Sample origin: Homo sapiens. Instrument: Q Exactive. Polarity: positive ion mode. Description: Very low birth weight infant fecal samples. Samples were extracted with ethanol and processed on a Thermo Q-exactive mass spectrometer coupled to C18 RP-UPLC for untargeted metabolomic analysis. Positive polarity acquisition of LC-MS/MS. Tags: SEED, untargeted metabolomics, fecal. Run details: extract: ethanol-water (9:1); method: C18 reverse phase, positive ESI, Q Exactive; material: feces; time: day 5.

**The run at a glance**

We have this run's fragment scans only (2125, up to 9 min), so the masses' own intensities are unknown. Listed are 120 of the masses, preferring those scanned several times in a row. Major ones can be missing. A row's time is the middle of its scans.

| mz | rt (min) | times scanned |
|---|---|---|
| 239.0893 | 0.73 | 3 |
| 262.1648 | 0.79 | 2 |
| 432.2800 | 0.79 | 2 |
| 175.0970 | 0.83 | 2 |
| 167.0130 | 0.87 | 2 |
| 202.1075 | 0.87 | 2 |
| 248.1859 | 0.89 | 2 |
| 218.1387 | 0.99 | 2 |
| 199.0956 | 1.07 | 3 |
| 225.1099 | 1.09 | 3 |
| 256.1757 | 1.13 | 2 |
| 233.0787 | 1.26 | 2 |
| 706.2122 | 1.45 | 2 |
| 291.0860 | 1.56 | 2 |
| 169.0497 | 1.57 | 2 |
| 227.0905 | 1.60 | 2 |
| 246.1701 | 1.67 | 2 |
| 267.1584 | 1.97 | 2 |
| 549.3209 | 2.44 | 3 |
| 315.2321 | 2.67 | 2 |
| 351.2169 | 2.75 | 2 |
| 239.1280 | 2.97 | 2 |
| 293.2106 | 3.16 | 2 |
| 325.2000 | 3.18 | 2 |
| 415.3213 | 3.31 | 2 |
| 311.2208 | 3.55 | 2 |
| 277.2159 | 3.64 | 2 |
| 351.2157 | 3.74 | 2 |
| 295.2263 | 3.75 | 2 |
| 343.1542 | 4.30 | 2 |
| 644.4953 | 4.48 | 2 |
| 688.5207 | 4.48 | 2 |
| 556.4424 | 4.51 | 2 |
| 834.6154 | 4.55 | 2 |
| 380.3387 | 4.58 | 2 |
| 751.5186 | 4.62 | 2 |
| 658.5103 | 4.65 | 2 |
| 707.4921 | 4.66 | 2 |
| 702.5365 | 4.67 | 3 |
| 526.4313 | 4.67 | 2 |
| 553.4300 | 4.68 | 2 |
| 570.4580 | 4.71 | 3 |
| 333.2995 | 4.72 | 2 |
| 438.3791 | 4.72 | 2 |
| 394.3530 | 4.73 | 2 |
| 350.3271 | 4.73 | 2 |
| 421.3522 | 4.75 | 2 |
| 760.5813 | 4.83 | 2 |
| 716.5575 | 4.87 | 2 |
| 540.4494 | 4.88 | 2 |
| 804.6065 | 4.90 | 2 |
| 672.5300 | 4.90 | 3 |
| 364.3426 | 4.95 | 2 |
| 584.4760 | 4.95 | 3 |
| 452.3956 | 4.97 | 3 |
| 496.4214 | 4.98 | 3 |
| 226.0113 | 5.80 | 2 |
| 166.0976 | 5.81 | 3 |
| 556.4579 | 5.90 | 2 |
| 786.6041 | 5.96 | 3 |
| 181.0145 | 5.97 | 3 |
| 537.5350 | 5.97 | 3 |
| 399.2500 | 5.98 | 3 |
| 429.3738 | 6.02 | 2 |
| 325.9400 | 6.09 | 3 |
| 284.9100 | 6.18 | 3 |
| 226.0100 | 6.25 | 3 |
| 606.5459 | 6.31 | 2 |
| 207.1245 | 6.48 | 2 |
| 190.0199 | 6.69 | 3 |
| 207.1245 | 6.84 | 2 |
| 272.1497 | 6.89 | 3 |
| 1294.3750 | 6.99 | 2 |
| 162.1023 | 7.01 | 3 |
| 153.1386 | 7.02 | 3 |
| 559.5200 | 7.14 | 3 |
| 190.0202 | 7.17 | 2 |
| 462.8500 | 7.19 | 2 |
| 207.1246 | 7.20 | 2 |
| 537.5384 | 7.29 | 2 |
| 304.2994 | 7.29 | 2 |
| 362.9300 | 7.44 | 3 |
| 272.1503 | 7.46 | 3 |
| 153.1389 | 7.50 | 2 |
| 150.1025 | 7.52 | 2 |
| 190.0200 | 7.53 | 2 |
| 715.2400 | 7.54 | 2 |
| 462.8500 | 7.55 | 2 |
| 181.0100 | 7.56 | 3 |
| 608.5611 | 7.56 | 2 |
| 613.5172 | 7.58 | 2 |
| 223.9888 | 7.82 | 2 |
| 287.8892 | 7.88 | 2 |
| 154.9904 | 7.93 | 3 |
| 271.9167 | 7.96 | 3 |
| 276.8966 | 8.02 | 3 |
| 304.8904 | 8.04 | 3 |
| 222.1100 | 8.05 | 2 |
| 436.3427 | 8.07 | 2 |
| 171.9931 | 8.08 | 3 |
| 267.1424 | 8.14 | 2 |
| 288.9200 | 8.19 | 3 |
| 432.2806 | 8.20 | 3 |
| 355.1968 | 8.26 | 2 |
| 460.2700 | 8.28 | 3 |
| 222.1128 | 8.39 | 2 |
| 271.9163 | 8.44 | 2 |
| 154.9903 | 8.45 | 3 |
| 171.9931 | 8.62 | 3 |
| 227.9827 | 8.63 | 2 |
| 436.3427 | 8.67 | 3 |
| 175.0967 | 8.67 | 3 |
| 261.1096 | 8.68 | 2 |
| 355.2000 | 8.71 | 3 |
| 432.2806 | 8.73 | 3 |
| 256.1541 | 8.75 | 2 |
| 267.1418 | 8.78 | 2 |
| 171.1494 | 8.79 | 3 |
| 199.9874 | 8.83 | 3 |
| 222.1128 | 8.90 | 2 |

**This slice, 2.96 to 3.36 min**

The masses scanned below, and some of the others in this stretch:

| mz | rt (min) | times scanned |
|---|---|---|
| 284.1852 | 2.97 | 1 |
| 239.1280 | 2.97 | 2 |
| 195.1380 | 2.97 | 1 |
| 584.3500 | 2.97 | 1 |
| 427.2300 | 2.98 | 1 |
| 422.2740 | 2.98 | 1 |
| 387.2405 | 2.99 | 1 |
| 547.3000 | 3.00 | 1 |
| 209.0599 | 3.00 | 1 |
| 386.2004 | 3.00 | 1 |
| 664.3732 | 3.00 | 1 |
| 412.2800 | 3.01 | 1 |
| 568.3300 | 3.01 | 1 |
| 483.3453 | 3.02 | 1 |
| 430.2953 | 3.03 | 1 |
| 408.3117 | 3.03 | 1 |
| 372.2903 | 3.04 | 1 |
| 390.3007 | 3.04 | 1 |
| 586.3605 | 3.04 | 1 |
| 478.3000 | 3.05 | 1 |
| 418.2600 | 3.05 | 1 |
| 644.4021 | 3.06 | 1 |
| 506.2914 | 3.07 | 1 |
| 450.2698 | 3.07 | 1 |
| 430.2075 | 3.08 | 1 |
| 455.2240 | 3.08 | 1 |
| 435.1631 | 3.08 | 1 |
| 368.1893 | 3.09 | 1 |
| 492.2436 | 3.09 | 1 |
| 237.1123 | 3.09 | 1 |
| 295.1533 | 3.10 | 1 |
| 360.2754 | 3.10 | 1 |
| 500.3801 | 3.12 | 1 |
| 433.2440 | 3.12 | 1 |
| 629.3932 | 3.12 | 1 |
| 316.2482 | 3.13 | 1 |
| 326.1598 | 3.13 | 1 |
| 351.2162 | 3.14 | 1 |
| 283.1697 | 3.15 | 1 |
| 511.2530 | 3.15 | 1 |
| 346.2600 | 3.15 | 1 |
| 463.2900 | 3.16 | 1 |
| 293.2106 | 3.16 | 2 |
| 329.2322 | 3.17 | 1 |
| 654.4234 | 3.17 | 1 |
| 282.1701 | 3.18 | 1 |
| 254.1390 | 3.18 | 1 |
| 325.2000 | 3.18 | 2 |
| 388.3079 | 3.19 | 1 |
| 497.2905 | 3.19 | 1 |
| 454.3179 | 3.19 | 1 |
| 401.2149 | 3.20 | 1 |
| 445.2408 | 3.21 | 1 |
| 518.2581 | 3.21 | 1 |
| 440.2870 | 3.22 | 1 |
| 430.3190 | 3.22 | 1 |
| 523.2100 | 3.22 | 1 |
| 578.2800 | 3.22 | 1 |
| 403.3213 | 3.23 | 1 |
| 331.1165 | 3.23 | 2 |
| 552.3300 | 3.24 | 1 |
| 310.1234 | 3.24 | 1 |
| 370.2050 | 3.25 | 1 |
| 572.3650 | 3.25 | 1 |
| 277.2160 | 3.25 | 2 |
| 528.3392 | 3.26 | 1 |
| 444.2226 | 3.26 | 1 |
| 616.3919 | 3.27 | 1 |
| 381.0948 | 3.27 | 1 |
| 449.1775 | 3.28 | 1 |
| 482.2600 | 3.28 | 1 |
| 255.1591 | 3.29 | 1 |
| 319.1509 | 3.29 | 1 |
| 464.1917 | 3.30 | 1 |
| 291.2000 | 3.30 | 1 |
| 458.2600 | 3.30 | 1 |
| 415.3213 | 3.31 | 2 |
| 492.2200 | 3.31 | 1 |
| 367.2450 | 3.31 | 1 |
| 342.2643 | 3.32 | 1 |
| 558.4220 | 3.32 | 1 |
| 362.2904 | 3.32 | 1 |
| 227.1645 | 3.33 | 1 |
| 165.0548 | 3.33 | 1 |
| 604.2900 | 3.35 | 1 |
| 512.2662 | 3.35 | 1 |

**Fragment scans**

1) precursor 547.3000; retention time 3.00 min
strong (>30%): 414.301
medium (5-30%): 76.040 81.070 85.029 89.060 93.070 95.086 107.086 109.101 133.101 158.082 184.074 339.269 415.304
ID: Small ions: 133.101 C10H13+, 109.101 C8H13+, 107.086 C8H11+, 95.086 C7H11+, 93.070 C7H9+, 89.060 C4H9O2+, 85.029 C4H5O2+, 81.070 C6H9+, 76.040 C2H6NO2+.

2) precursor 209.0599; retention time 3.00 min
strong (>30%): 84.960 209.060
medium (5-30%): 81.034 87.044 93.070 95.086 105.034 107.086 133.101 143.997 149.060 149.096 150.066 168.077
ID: Probably not a sample metabolite as such: calcium adduct ion, CaC8H13N2O2+.

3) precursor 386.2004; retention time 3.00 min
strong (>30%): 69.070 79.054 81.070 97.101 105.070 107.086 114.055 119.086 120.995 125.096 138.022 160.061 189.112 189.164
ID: Ion formula probably C19H32NO5S+.
Peak formulas, by exact mass:
  189.164: C14H21+
  189.112: C9H17O4+
  160.061: C6H10NO4+
  138.022: C3H8NO3S+
  125.096: C8H13O+
  120.995: C3H5O3S+
  119.086: C9H11+
  114.055: C5H8NO2+
  107.086: C8H11+
  105.070: C8H9+
  97.101: C7H13+
  81.070: C6H9+
  79.054: C6H7+
  69.070: C5H9+

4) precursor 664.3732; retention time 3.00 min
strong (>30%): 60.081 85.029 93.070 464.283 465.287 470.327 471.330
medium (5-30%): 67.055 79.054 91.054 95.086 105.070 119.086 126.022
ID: Ion formula probably C35H54NO11+.
Peak formulas, by exact mass:
  470.327: C29H44NO4+
  464.283: C22H42NO9+
  119.086: C9H11+
  105.070: C8H9+
  95.086: C7H11+
  93.070: C7H9+
  91.054: C7H7+
  85.029: C4H5O2+
  79.054: C6H7+
  67.055: C5H7+
  60.081: C3H10N+

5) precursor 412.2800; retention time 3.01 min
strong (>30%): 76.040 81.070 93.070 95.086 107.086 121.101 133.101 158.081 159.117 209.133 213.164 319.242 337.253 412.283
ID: Small ions: 159.117 C12H15+, 133.101 C10H13+, 121.101 C9H13+, 107.086 C8H11+, 95.086 C7H11+, 93.070 C7H9+, 81.070 C6H9+, 76.040 C2H6NO2+.

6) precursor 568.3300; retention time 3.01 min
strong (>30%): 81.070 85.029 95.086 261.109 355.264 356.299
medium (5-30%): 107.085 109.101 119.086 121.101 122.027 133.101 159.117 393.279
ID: Ion formula probably C30H50NO7S+. A better scan would help confirm this.
Peak formulas, by exact mass:
  393.279: C27H37O2+
  356.299: C21H42NOS+
  355.264: C24H35O2+
  159.117: C12H15+
  133.101: C10H13+
  122.027: C3H8NO2S+
  121.101: C9H13+
  119.086: C9H11+
  109.101: C8H13+
  107.085: C8H11+
  95.086: C7H11+
  85.029: C4H5O2+
  81.070: C6H9+

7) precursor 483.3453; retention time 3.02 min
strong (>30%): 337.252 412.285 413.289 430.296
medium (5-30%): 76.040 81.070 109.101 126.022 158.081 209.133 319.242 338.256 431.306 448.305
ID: Likely glycohyocholic acid, CC(CCC(=O)NCC(=O)O)C1CCC2C3C(O)C(O)C4CC(O)CCC4(C)C3CCC12C or a close isomer (C26H43NO6, [M+NH4]+). Class: Steroids and steroid derivatives.
Structure candidates for C26H43NO6 [M+NH4]+, most likely first:
  glycohyocholic acid, CC(CCC(=O)NCC(=O)O)C1CCC2C3C(O)C(O)C4CC(O)CCC4(C)C3CCC12C 0.42
  CC(CCC(=O)NCC(=O)O)C1CCC2C3(O)CCC4CC(O)CCC4(C)C3CC(O)C12C 0.06
  CC(CCC(=O)NCC(=O)O)C1CCC2C3CC(O)C4(O)CC(O)CCC4(C)C3CCC12C 0.05
  other 0.47
Peak formulas, by exact mass:
  448.305: C26H42NO5+
  431.306: C26H41NO4+•
  430.296: C26H40NO4+
  412.285: C26H38NO3+
  337.252: C24H33O+
  319.242: C24H31+
  209.133: C16H17+
  158.081: C7H12NO3+
  109.101: C8H13+
  81.070: C6H9+
  76.040: C2H6NO2+

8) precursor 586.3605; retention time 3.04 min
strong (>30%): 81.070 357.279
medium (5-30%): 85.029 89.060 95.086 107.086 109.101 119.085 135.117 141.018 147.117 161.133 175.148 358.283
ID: Tentatively hyodeoxycholate 6-O-(beta-glucuronate), CC(CCC(=O)O)C1CCC2C3CC(OC4OC(C(=O)O)C(O)C(O)C4O)C4CC(O)CCC4(C)C3CCC12C or a related isomer (C30H48O10, [M+NH4]+).
Structure candidates for C30H48O10 [M+NH4]+, most likely first:
  hyodeoxycholate 6-O-(beta-glucuronate), CC(CCC(=O)O)C1CCC2C3CC(OC4OC(C(=O)O)C(O)C(O)C4O)C4CC(O)CCC4(C)C3CCC12C 0.23
  chenodeoxycholoyl-24-O-(beta-glucuronate), CC(CCC(=O)OC1OC(C(=O)O)C(O)C(O)C1O)C1CCC2C3C(O)CC4CC(O)CCC4(C)C3CCC12C 0.10
  hyodeoxycholoyl-24-O-(beta-glucuronate), CC(CCC(=O)OC1OC(C(=O)O)C(O)C(O)C1O)C1CCC2C3CC(O)C4CC(O)CCC4(C)C3CCC12C 0.06
  deoxycholic acid 3-glucuronide, CC(CCC(=O)O)C1CCC2C3CCC4CC(OC5OC(C(=O)O)C(O)C(O)C5O)CCC4(C)C3CC(O)C12C 0.06
  other 0.55
Peak formulas, by exact mass:
  357.279: C24H37O2+
  175.148: C13H19+
  161.133: C12H17+
  147.117: C11H15+
  141.018: C6H5O4+
  135.117: C10H15+
  119.085: C9H11+
  109.101: C8H13+
  107.086: C8H11+
  95.086: C7H11+
  89.060: C4H9O2+
  85.029: C4H5O2+
  81.070: C6H9+

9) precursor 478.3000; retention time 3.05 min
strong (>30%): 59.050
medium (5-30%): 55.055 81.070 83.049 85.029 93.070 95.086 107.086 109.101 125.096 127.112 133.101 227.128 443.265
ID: Likely formula C23H40O9 ([M+NH4]+, ion C23H44NO9+).
Peak formulas, by exact mass:
  443.265: C23H39O8+
  227.128: C12H19O4+
  133.101: C10H13+
  127.112: C8H15O+
  125.096: C8H13O+
  109.101: C8H13+
  107.086: C8H11+
  95.086: C7H11+
  93.070: C7H9+
  85.029: C4H5O2+
  83.049: C5H7O+
  81.070: C6H9+
  59.050: C3H7O+
  55.055: C4H7+

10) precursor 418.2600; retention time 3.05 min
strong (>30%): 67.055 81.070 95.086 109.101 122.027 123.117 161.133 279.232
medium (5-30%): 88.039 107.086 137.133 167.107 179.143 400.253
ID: Likely formula C21H39NO5S ([M+H]+, ion C21H40NO5S+).
Structure candidates for C21H39NO5S [M+H]+, most likely first:
  CCCCCC(O)C(CC=CCCCCCCCC(=O)O)SCC(N)C(=O)O (in silico) 0.12
  other 0.88
Peak formulas, by exact mass:
  400.253: C21H38NO4S+
  279.232: C18H31O2+
  179.143: C12H19O+
  167.107: C10H15O2+
  161.133: C12H17+
  137.133: C10H17+
  123.117: C9H15+
  122.027: C3H8NO2S+
  109.101: C8H13+
  107.086: C8H11+
  95.086: C7H11+
  88.039: C3H6NO2+
  81.070: C6H9+
  67.055: C5H7+

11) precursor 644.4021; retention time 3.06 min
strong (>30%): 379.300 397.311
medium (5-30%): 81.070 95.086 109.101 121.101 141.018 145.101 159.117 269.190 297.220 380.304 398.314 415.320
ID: Likely formula C33H54O11 ([M+NH4]+, ion C33H58NO11+).

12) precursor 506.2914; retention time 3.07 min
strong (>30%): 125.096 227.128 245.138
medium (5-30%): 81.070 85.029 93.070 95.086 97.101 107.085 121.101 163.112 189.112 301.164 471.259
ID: Small ions: 121.101 C9H13+, 107.085 C8H11+, 97.101 C7H13+, 95.086 C7H11+, 93.070 C7H9+, 85.029 C4H5O2+, 81.070 C6H9+. Candidate ion formulas, none certain: C28H44NO5S+, score 0.13.

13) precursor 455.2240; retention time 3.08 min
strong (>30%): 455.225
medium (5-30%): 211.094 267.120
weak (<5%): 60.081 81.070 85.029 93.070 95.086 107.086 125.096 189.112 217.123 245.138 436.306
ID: Ion formula probably C21H36NaO9+.
Peak formulas, by exact mass:
  455.225: C21H36NaO9+ precursor
  267.120: C12H20NaO5+
  217.123: C14H17O2+
  211.094: C9H16NaO4+
  189.112: C9H17O4+
  125.096: C8H13O+
  107.086: C8H11+
  95.086: C7H11+
  93.070: C7H9+
  85.029: C4H5O2+
  81.070: C6H9+

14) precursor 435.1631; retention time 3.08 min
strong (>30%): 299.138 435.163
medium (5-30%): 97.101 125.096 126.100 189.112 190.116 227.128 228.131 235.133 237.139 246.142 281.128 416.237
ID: Ion formula probably C20H28NaO9+. This ion alone may not settle the call.

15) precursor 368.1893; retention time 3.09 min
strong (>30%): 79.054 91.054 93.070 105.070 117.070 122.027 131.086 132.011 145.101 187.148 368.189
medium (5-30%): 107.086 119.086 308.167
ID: Likely formula C19H29NO4S ([M+H]+, ion C19H30NO4S+).
Peak formulas, by exact mass:
  368.189: C19H30NO4S+ precursor
  308.167: C17H26NO2S+
  187.148: C14H19+
  145.101: C11H13+
  132.011: C4H6NO2S+
  131.086: C10H11+
  122.027: C3H8NO2S+
  119.086: C9H11+
  117.070: C9H9+
  107.086: C8H11+
  105.070: C8H9+
  93.070: C7H9+
  91.054: C7H7+
  79.054: C6H7+

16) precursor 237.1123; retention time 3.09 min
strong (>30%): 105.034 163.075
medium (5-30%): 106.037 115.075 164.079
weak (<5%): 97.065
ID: Likely formula C13H16O4 ([M+H]+, ion C13H17O4+). Class: Benzene and substituted derivatives. A better scan would help confirm this.
Peak formulas, by exact mass:
  163.075: C10H11O2+
  115.075: C6H11O2+
  105.034: C7H5O+
  97.065: C6H9O+

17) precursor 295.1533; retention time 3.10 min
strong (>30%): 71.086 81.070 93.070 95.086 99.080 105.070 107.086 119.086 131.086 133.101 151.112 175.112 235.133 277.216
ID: Likely formula C16H22O5 ([M+H]+, ion C16H23O5+).
Peak formulas, by exact mass:
  235.133: C14H19O3+
  175.112: C12H15O+
  151.112: C10H15O+
  133.101: C10H13+
  131.086: C10H11+
  119.086: C9H11+
  107.086: C8H11+
  105.070: C8H9+
  99.080: C6H11O+
  95.086: C7H11+
  93.070: C7H9+
  81.070: C6H9+
  71.086: C5H11+

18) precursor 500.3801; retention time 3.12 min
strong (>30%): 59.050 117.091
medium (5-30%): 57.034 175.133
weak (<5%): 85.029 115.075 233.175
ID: [M+NH4]+ of C24H50O9, probably PPG (8), CC(O)COC(C)COC(C)COC(C)COC(C)COC(C)COC(C)COC(C)CO. Class: Organooxygen compounds.
Structure candidates for C24H50O9 [M+NH4]+, most likely first:
  PPG (8), CC(O)COC(C)COC(C)COC(C)COC(C)COC(C)COC(C)COC(C)CO 0.72
  CC(O)COC(C)COC(C)COC(C)COCC(C)OCC(C)OCC(C)OCC(C)O 0.06
  other 0.22
Peak formulas, by exact mass:
  233.175: C12H25O4+
  175.133: C9H19O3+
  117.091: C6H13O2+
  85.029: C4H5O2+
  59.050: C3H7O+
  57.034: C3H5O+

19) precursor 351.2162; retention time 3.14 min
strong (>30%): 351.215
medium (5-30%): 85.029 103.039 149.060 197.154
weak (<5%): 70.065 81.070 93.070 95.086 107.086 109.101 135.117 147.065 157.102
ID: C20H31O5+ fits the precursor's mass; [M+H]+ of C20H30O5. Structure not assigned.
Peak formulas, by exact mass:
  351.215: C20H31O5+ precursor
  197.154: C12H21O2+
  157.102: C12H13+
  149.060: C9H9O2+
  147.065: C6H11O4+
  135.117: C10H15+
  109.101: C8H13+
  107.086: C8H11+
  103.039: C4H7O3+
  95.086: C7H11+
  93.070: C7H9+
  85.029: C4H5O2+
  81.070: C6H9+

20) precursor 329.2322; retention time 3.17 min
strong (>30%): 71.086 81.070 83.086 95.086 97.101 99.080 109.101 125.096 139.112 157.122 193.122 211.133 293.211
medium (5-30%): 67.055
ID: Likely formula C18H32O5 ([M+H]+, ion C18H33O5+).
Peak formulas, by exact mass:
  293.211: C18H29O3+
  211.133: C12H19O3+
  157.122: C9H17O2+
  139.112: C9H15O+
  125.096: C8H13O+
  109.101: C8H13+
  99.080: C6H11O+
  97.101: C7H13+
  95.086: C7H11+
  83.086: C6H11+
  81.070: C6H9+
  71.086: C5H11+
  67.055: C5H7+

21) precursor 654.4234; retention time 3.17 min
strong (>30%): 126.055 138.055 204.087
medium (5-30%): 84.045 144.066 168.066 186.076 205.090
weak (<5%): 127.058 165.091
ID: Composition C35H60NO10+; not identified further.
Peak formulas, by exact mass:
  204.087: C8H14NO5+
  186.076: C8H12NO4+
  168.066: C8H10NO3+
  165.091: C10H13O2+
  144.066: C6H10NO3+
  138.055: C7H8NO2+
  126.055: C6H8NO2+
  84.045: C4H6NO+

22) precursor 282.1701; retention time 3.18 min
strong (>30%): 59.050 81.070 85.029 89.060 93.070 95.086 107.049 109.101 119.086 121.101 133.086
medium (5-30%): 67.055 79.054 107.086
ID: Composition C15H24NO4+; not identified further.
Peak formulas, by exact mass:
  121.101: C9H13+
  119.086: C9H11+
  109.101: C8H13+
  107.086: C8H11+
  107.049: C7H7O+
  95.086: C7H11+
  93.070: C7H9+
  85.029: C4H5O2+
  81.070: C6H9+
  79.054: C6H7+
  67.055: C5H7+
  59.050: C3H7O+

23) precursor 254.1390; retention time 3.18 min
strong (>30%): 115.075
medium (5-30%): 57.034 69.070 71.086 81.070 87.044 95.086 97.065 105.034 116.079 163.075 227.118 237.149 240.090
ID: Likely formula C13H16O4 ([M+NH4]+, ion C13H20NO4+). Class: Benzene and substituted derivatives.
Peak formulas, by exact mass:
  163.075: C10H11O2+
  115.075: C6H11O2+
  105.034: C7H5O+
  97.065: C6H9O+
  95.086: C7H11+
  87.044: C4H7O2+
  81.070: C6H9+
  71.086: C5H11+
  69.070: C5H9+
  57.034: C3H5O+

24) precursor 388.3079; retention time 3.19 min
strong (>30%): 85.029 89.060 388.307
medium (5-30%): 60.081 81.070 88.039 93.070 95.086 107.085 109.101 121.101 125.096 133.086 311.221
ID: CAR 14:0;O, C21H41NO5, [M+H]+; acylcarnitine by its class-specific fragments. The places of the oxygens and of any double bond are not determined.
Peak formulas, by exact mass:
  388.307: C21H42NO5+ precursor
  311.221: C18H31O4+
  125.096: C8H13O+
  121.101: C9H13+
  109.101: C8H13+
  107.085: C8H11+
  95.086: C7H11+
  93.070: C7H9+
  88.039: C3H6NO2+
  85.029: C4H5O2+
  81.070: C6H9+
  60.081: C3H10N+

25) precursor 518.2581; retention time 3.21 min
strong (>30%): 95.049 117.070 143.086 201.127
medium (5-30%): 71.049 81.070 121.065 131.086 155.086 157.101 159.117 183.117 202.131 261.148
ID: Likely formula C24H36O11 ([M+NH4]+, ion C24H40NO11+).
Peak formulas, by exact mass:
  261.148: C16H21O3+
  201.127: C14H17O+
  183.117: C14H15+
  159.117: C12H15+
  157.101: C12H13+
  155.086: C12H11+
  143.086: C11H11+
  131.086: C10H11+
  121.065: C8H9O+
  117.070: C9H9+
  95.049: C6H7O+
  81.070: C6H9+
  71.049: C4H7O+

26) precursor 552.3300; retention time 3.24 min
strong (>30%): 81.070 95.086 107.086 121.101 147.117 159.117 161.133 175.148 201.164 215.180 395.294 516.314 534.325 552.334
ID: Small ions: 161.133 C12H17+, 159.117 C12H15+, 147.117 C11H15+, 121.101 C9H13+, 107.086 C8H11+, 95.086 C7H11+, 81.070 C6H9+. Candidate ion formulas, none certain: C33H46NO6+, score 0.09.

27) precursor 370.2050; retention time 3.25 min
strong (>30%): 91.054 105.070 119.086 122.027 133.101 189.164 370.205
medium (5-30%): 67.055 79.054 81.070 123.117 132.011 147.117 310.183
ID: Likely formula C19H31NO4S ([M+H]+, ion C19H32NO4S+).
Structure candidates for C19H31NO4S [M+H]+, most likely first:
  CCCCCCCC=CC=CC=CC(CC(=O)O)SCC(N)C(=O)O (in silico) 0.14
  other 0.86
Peak formulas, by exact mass:
  370.205: C19H32NO4S+ precursor
  310.183: C17H28NO2S+
  189.164: C14H21+
  147.117: C11H15+
  133.101: C10H13+
  132.011: C4H6NO2S+
  123.117: C9H15+
  122.027: C3H8NO2S+
  119.086: C9H11+
  105.070: C8H9+
  91.054: C7H7+
  81.070: C6H9+
  79.054: C6H7+
  67.055: C5H7+

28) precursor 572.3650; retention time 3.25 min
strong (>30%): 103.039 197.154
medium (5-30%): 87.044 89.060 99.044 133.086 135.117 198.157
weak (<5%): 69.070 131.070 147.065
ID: Likely formula C26H50O12 ([M+NH4]+, ion C26H54NO12+).
Peak formulas, by exact mass:
  197.154: C12H21O2+
  147.065: C6H11O4+
  135.117: C10H15+
  133.086: C6H13O3+
  131.070: C6H11O3+
  103.039: C4H7O3+
  99.044: C5H7O2+
  89.060: C4H9O2+
  87.044: C4H7O2+

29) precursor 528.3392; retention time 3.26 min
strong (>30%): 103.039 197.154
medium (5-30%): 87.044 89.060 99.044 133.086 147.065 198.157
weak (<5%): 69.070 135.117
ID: Likely formula C24H46O11 ([M+NH4]+, ion C24H50NO11+).
Peak formulas, by exact mass:
  197.154: C12H21O2+
  147.065: C6H11O4+
  135.117: C10H15+
  133.086: C6H13O3+
  103.039: C4H7O3+
  99.044: C5H7O2+
  89.060: C4H9O2+
  87.044: C4H7O2+

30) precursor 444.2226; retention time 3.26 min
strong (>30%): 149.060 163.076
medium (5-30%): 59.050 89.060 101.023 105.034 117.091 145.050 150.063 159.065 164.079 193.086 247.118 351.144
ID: Likely formula C21H30O9 ([M+NH4]+, ion C21H34NO9+). Class: Benzene and substituted derivatives.
Peak formulas, by exact mass:
  351.144: C18H23O7+
  247.118: C11H19O6+
  193.086: C11H13O3+
  163.076: C10H11O2+
  159.065: C7H11O4+
  149.060: C9H9O2+
  145.050: C6H9O4+
  117.091: C6H13O2+
  105.034: C7H5O+
  101.023: C4H5O3+
  89.060: C4H9O2+
  59.050: C3H7O+

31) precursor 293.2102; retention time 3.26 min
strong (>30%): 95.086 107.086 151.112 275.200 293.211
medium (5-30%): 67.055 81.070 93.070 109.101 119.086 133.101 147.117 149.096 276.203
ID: Elutes with scan 20, and the two masses fit one molecule, C18H32O5, as [M+H]+ there and [M+H-2H2O]+ here. So this ion is probably C18H29O3+.
Peak formulas, by exact mass:
  293.211: C18H29O3+ precursor
  275.200: C18H27O2+
  151.112: C10H15O+
  149.096: C10H13O+
  147.117: C11H15+
  133.101: C10H13+
  119.086: C9H11+
  109.101: C8H13+
  107.086: C8H11+
  95.086: C7H11+
  93.070: C7H9+
  81.070: C6H9+
  67.055: C5H7+

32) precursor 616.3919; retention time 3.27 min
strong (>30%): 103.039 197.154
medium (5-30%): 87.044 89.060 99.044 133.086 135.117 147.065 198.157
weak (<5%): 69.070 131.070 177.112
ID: Likely formula C28H54O13 ([M+NH4]+, ion C28H58NO13+).
Peak formulas, by exact mass:
  197.154: C12H21O2+
  147.065: C6H11O4+
  135.117: C10H15+
  133.086: C6H13O3+
  131.070: C6H11O3+
  103.039: C4H7O3+
  99.044: C5H7O2+
  89.060: C4H9O2+
  87.044: C4H7O2+

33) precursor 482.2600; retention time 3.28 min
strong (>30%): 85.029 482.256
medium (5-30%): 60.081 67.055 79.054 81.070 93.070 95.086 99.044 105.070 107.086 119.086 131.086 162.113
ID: Ion formula probably C21H40NO11+. The call may need more than this one scan.
Peak formulas, by exact mass:
  482.256: C21H40NO11+ precursor
  162.113: C7H16NO3+
  131.086: C10H11+
  119.086: C9H11+
  107.086: C8H11+
  105.070: C8H9+
  99.044: C5H7O2+
  95.086: C7H11+
  93.070: C7H9+
  85.029: C4H5O2+
  81.070: C6H9+
  79.054: C6H7+
  67.055: C5H7+

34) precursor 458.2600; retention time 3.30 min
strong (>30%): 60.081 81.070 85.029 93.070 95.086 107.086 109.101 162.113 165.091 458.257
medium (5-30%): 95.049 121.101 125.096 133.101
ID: Small ions: 133.101 C10H13+, 121.101 C9H13+, 109.101 C8H13+, 107.086 C8H11+, 95.086 C7H11+, 93.070 C7H9+, 85.029 C4H5O2+, 81.070 C6H9+, 60.081 C3H10N+. Candidate ion formulas, none certain: C19H40NO11+, score 0.36.

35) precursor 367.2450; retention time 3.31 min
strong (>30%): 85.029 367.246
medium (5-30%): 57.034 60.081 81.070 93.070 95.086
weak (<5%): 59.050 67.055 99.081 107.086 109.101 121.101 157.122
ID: Ion formula probably C19H36NaO5+. A better scan would help confirm this.
Structure candidates for C19H36O5 [M+Na]+, most likely first:
  bempedoic acid, CC(C)(CCCCCC(O)CCCCCC(C)(C)C(=O)O)C(=O)O 0.18
  other 0.82
Peak formulas, by exact mass:
  367.246: C19H36NaO5+ precursor
  157.122: C9H17O2+
  121.101: C9H13+
  109.101: C8H13+
  107.086: C8H11+
  99.081: C6H11O+
  95.086: C7H11+
  93.070: C7H9+
  85.029: C4H5O2+
  81.070: C6H9+
  67.055: C5H7+
  59.050: C3H7O+
  57.034: C3H5O+

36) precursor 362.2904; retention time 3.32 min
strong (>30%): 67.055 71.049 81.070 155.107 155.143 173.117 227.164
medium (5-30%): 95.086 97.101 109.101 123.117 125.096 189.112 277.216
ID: Tentatively the lipid FA 19:1;O3 (C19H36O5, [M+NH4]+).
Peak formulas, by exact mass:
  277.216: C18H29O2+
  189.112: C9H17O4+
  173.117: C9H17O3+
  155.143: C10H19O+
  155.107: C9H15O2+
  125.096: C8H13O+
  123.117: C9H15+
  109.101: C8H13+
  97.101: C7H13+
  95.086: C7H11+
  81.070: C6H9+
  71.049: C4H7O+
  67.055: C5H7+

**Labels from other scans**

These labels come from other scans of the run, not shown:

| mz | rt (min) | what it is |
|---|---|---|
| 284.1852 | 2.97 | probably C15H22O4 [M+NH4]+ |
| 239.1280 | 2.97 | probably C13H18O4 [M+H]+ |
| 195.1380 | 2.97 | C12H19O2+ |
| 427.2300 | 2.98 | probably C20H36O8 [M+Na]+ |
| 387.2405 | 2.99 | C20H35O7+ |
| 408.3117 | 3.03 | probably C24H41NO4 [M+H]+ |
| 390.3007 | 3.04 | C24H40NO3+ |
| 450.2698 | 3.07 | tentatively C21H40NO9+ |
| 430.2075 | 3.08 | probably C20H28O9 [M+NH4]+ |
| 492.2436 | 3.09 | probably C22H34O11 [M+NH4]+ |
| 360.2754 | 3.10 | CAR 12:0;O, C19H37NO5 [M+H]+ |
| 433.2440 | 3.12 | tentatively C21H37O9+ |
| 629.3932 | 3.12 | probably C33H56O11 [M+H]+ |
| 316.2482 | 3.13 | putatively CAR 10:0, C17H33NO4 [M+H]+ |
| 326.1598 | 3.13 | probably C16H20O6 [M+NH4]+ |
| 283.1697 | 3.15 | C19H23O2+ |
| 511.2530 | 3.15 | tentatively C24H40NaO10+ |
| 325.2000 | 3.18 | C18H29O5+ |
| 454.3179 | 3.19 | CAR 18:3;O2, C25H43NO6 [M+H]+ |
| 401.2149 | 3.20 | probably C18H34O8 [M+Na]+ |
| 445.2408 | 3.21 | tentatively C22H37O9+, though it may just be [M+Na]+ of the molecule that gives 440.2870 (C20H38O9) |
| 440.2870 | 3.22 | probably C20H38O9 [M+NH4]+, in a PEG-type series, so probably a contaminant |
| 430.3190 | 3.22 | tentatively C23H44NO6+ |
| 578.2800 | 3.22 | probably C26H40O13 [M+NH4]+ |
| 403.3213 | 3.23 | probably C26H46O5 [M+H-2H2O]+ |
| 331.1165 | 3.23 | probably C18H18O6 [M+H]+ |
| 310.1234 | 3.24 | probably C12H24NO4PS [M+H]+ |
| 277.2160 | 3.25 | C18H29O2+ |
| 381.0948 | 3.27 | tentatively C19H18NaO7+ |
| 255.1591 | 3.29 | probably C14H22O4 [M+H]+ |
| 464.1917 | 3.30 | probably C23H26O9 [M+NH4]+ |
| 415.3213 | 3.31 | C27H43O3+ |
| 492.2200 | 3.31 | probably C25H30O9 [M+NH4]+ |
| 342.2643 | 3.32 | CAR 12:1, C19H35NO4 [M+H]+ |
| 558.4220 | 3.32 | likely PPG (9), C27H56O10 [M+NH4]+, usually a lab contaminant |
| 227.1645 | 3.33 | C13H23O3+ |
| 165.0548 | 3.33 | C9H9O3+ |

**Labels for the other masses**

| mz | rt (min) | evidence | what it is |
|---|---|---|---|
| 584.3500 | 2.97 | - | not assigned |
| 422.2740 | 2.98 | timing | probably [M+NH4]+ of the molecule that gives 427.2300 (C20H36O8) |
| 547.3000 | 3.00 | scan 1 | not assigned |
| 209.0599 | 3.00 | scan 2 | probably a calcium adduct ion |
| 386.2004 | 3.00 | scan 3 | tentatively C19H32NO5S+ |
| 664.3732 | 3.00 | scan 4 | tentatively C35H54NO11+ |
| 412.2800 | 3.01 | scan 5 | not assigned |
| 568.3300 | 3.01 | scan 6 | tentatively C30H50NO7S+ |
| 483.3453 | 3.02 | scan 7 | likely glycohyocholic acid or an isomer, C26H43NO6 [M+NH4]+ |
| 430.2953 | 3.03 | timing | probably [M+H-2H2O]+ of the molecule that gives 483.3453 (likely glycohyocholic acid or an isomer) |
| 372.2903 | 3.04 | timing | probably [M+H-2H2O]+ of the molecule that gives 408.3117 (C24H41NO4) |
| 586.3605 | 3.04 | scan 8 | tentatively hyodeoxycholate 6-O-(beta-glucuronate) or an isomer, C30H48O10 [M+NH4]+ |
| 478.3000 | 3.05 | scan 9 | probably C23H40O9 [M+NH4]+ |
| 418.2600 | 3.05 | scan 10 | probably C21H39NO5S [M+H]+ |
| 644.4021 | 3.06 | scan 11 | probably C33H54O11 [M+NH4]+ |
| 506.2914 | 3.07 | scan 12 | not assigned |
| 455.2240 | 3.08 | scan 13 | tentatively C21H36NaO9+ |
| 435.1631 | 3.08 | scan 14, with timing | probably [M+Na]+ of the molecule that gives 430.2075 (C20H28O9) |
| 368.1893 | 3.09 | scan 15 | probably C19H29NO4S [M+H]+ |
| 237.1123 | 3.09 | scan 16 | probably C13H16O4 [M+H]+ |
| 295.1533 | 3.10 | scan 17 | probably C16H22O5 [M+H]+ |
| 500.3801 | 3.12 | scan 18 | likely PPG (8), C24H50O9 [M+NH4]+, usually a lab contaminant |
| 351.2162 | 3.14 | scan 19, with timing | probably C20H30O5 [M+H]+, though it may just be [M+Na]+ of the molecule that gives 329.2322 (C18H32O5) |
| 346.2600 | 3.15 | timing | probably [M+NH4]+ of the molecule that gives 329.2322 (C18H32O5) |
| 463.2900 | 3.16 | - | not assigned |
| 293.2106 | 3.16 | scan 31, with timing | probably [M+H-2H2O]+ of the molecule that gives 329.2322 (C18H32O5) |
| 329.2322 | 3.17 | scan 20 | probably C18H32O5 [M+H]+ |
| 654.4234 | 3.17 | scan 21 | C35H60NO10+ |
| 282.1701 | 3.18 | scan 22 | C15H24NO4+ |
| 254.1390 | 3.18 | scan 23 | probably C13H16O4 [M+NH4]+ |
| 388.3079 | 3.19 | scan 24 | CAR 14:0;O, C21H41NO5 [M+H]+ |
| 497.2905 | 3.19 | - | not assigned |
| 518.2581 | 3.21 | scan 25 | probably C24H36O11 [M+NH4]+ |
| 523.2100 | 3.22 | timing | probably [M+Na]+ of the molecule that gives 518.2581 (C24H36O11) |
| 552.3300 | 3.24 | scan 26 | not assigned |
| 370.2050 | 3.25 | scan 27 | probably C19H31NO4S [M+H]+ |
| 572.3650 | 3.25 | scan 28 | probably C26H50O12 [M+NH4]+, in a PEG-type series, so probably a contaminant |
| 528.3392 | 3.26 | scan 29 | probably C24H46O11 [M+NH4]+, in a PEG-type series, so probably a contaminant |
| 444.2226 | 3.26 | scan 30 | probably C21H30O9 [M+NH4]+ |
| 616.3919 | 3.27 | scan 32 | probably C28H54O13 [M+NH4]+, in a PEG-type series, so probably a contaminant |
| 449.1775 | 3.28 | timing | probably [M+Na]+ of the molecule that gives 444.2226 (C21H30O9) |
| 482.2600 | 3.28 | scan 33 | tentatively C21H40NO11+ |
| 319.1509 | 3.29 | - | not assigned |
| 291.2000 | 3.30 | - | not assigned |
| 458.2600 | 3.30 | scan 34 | not assigned |
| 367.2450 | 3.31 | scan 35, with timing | probably [M+Na]+ of the molecule that gives 362.2904 (tentatively FA 19:1;O3) |
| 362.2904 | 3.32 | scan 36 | tentatively FA 19:1;O3, C19H36O5 [M+NH4]+ |
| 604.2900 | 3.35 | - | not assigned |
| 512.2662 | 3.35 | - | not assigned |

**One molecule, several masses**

- At 2.98 min, 2 masses probably come from one molecule, C20H36O8: 427.2300 [M+Na]+ and 422.2740 [M+NH4]+.
- At 3.02 min, 2 masses probably come from one molecule, likely glycohyocholic acid or an isomer (C26H43NO6): 483.3453 [M+NH4]+ and 430.2953 [M+H-2H2O]+.
- At 3.03 min, 2 masses probably come from one molecule, C24H41NO4: 408.3117 [M+H]+ and 372.2903 [M+H-2H2O]+.
- At 3.08 min, 2 masses probably come from one molecule, C20H28O9: 430.2075 [M+NH4]+ and 435.1631 [M+Na]+.
- At 3.17 min, 3 masses probably come from one molecule, C18H32O5: 329.2322 [M+H]+, 346.2600 [M+NH4]+ and 293.2106 [M+H-2H2O]+.
- At 3.21 min, 2 masses probably come from one molecule, C24H36O11: 518.2581 [M+NH4]+ and 523.2100 [M+Na]+.
- At 3.26 min, 2 masses probably come from one molecule, C21H30O9: 444.2226 [M+NH4]+ and 449.1775 [M+Na]+.
- At 3.32 min, 2 masses probably come from one molecule, tentatively FA 19:1;O3 (C19H36O5): 362.2904 [M+NH4]+ and 367.2450 [M+Na]+.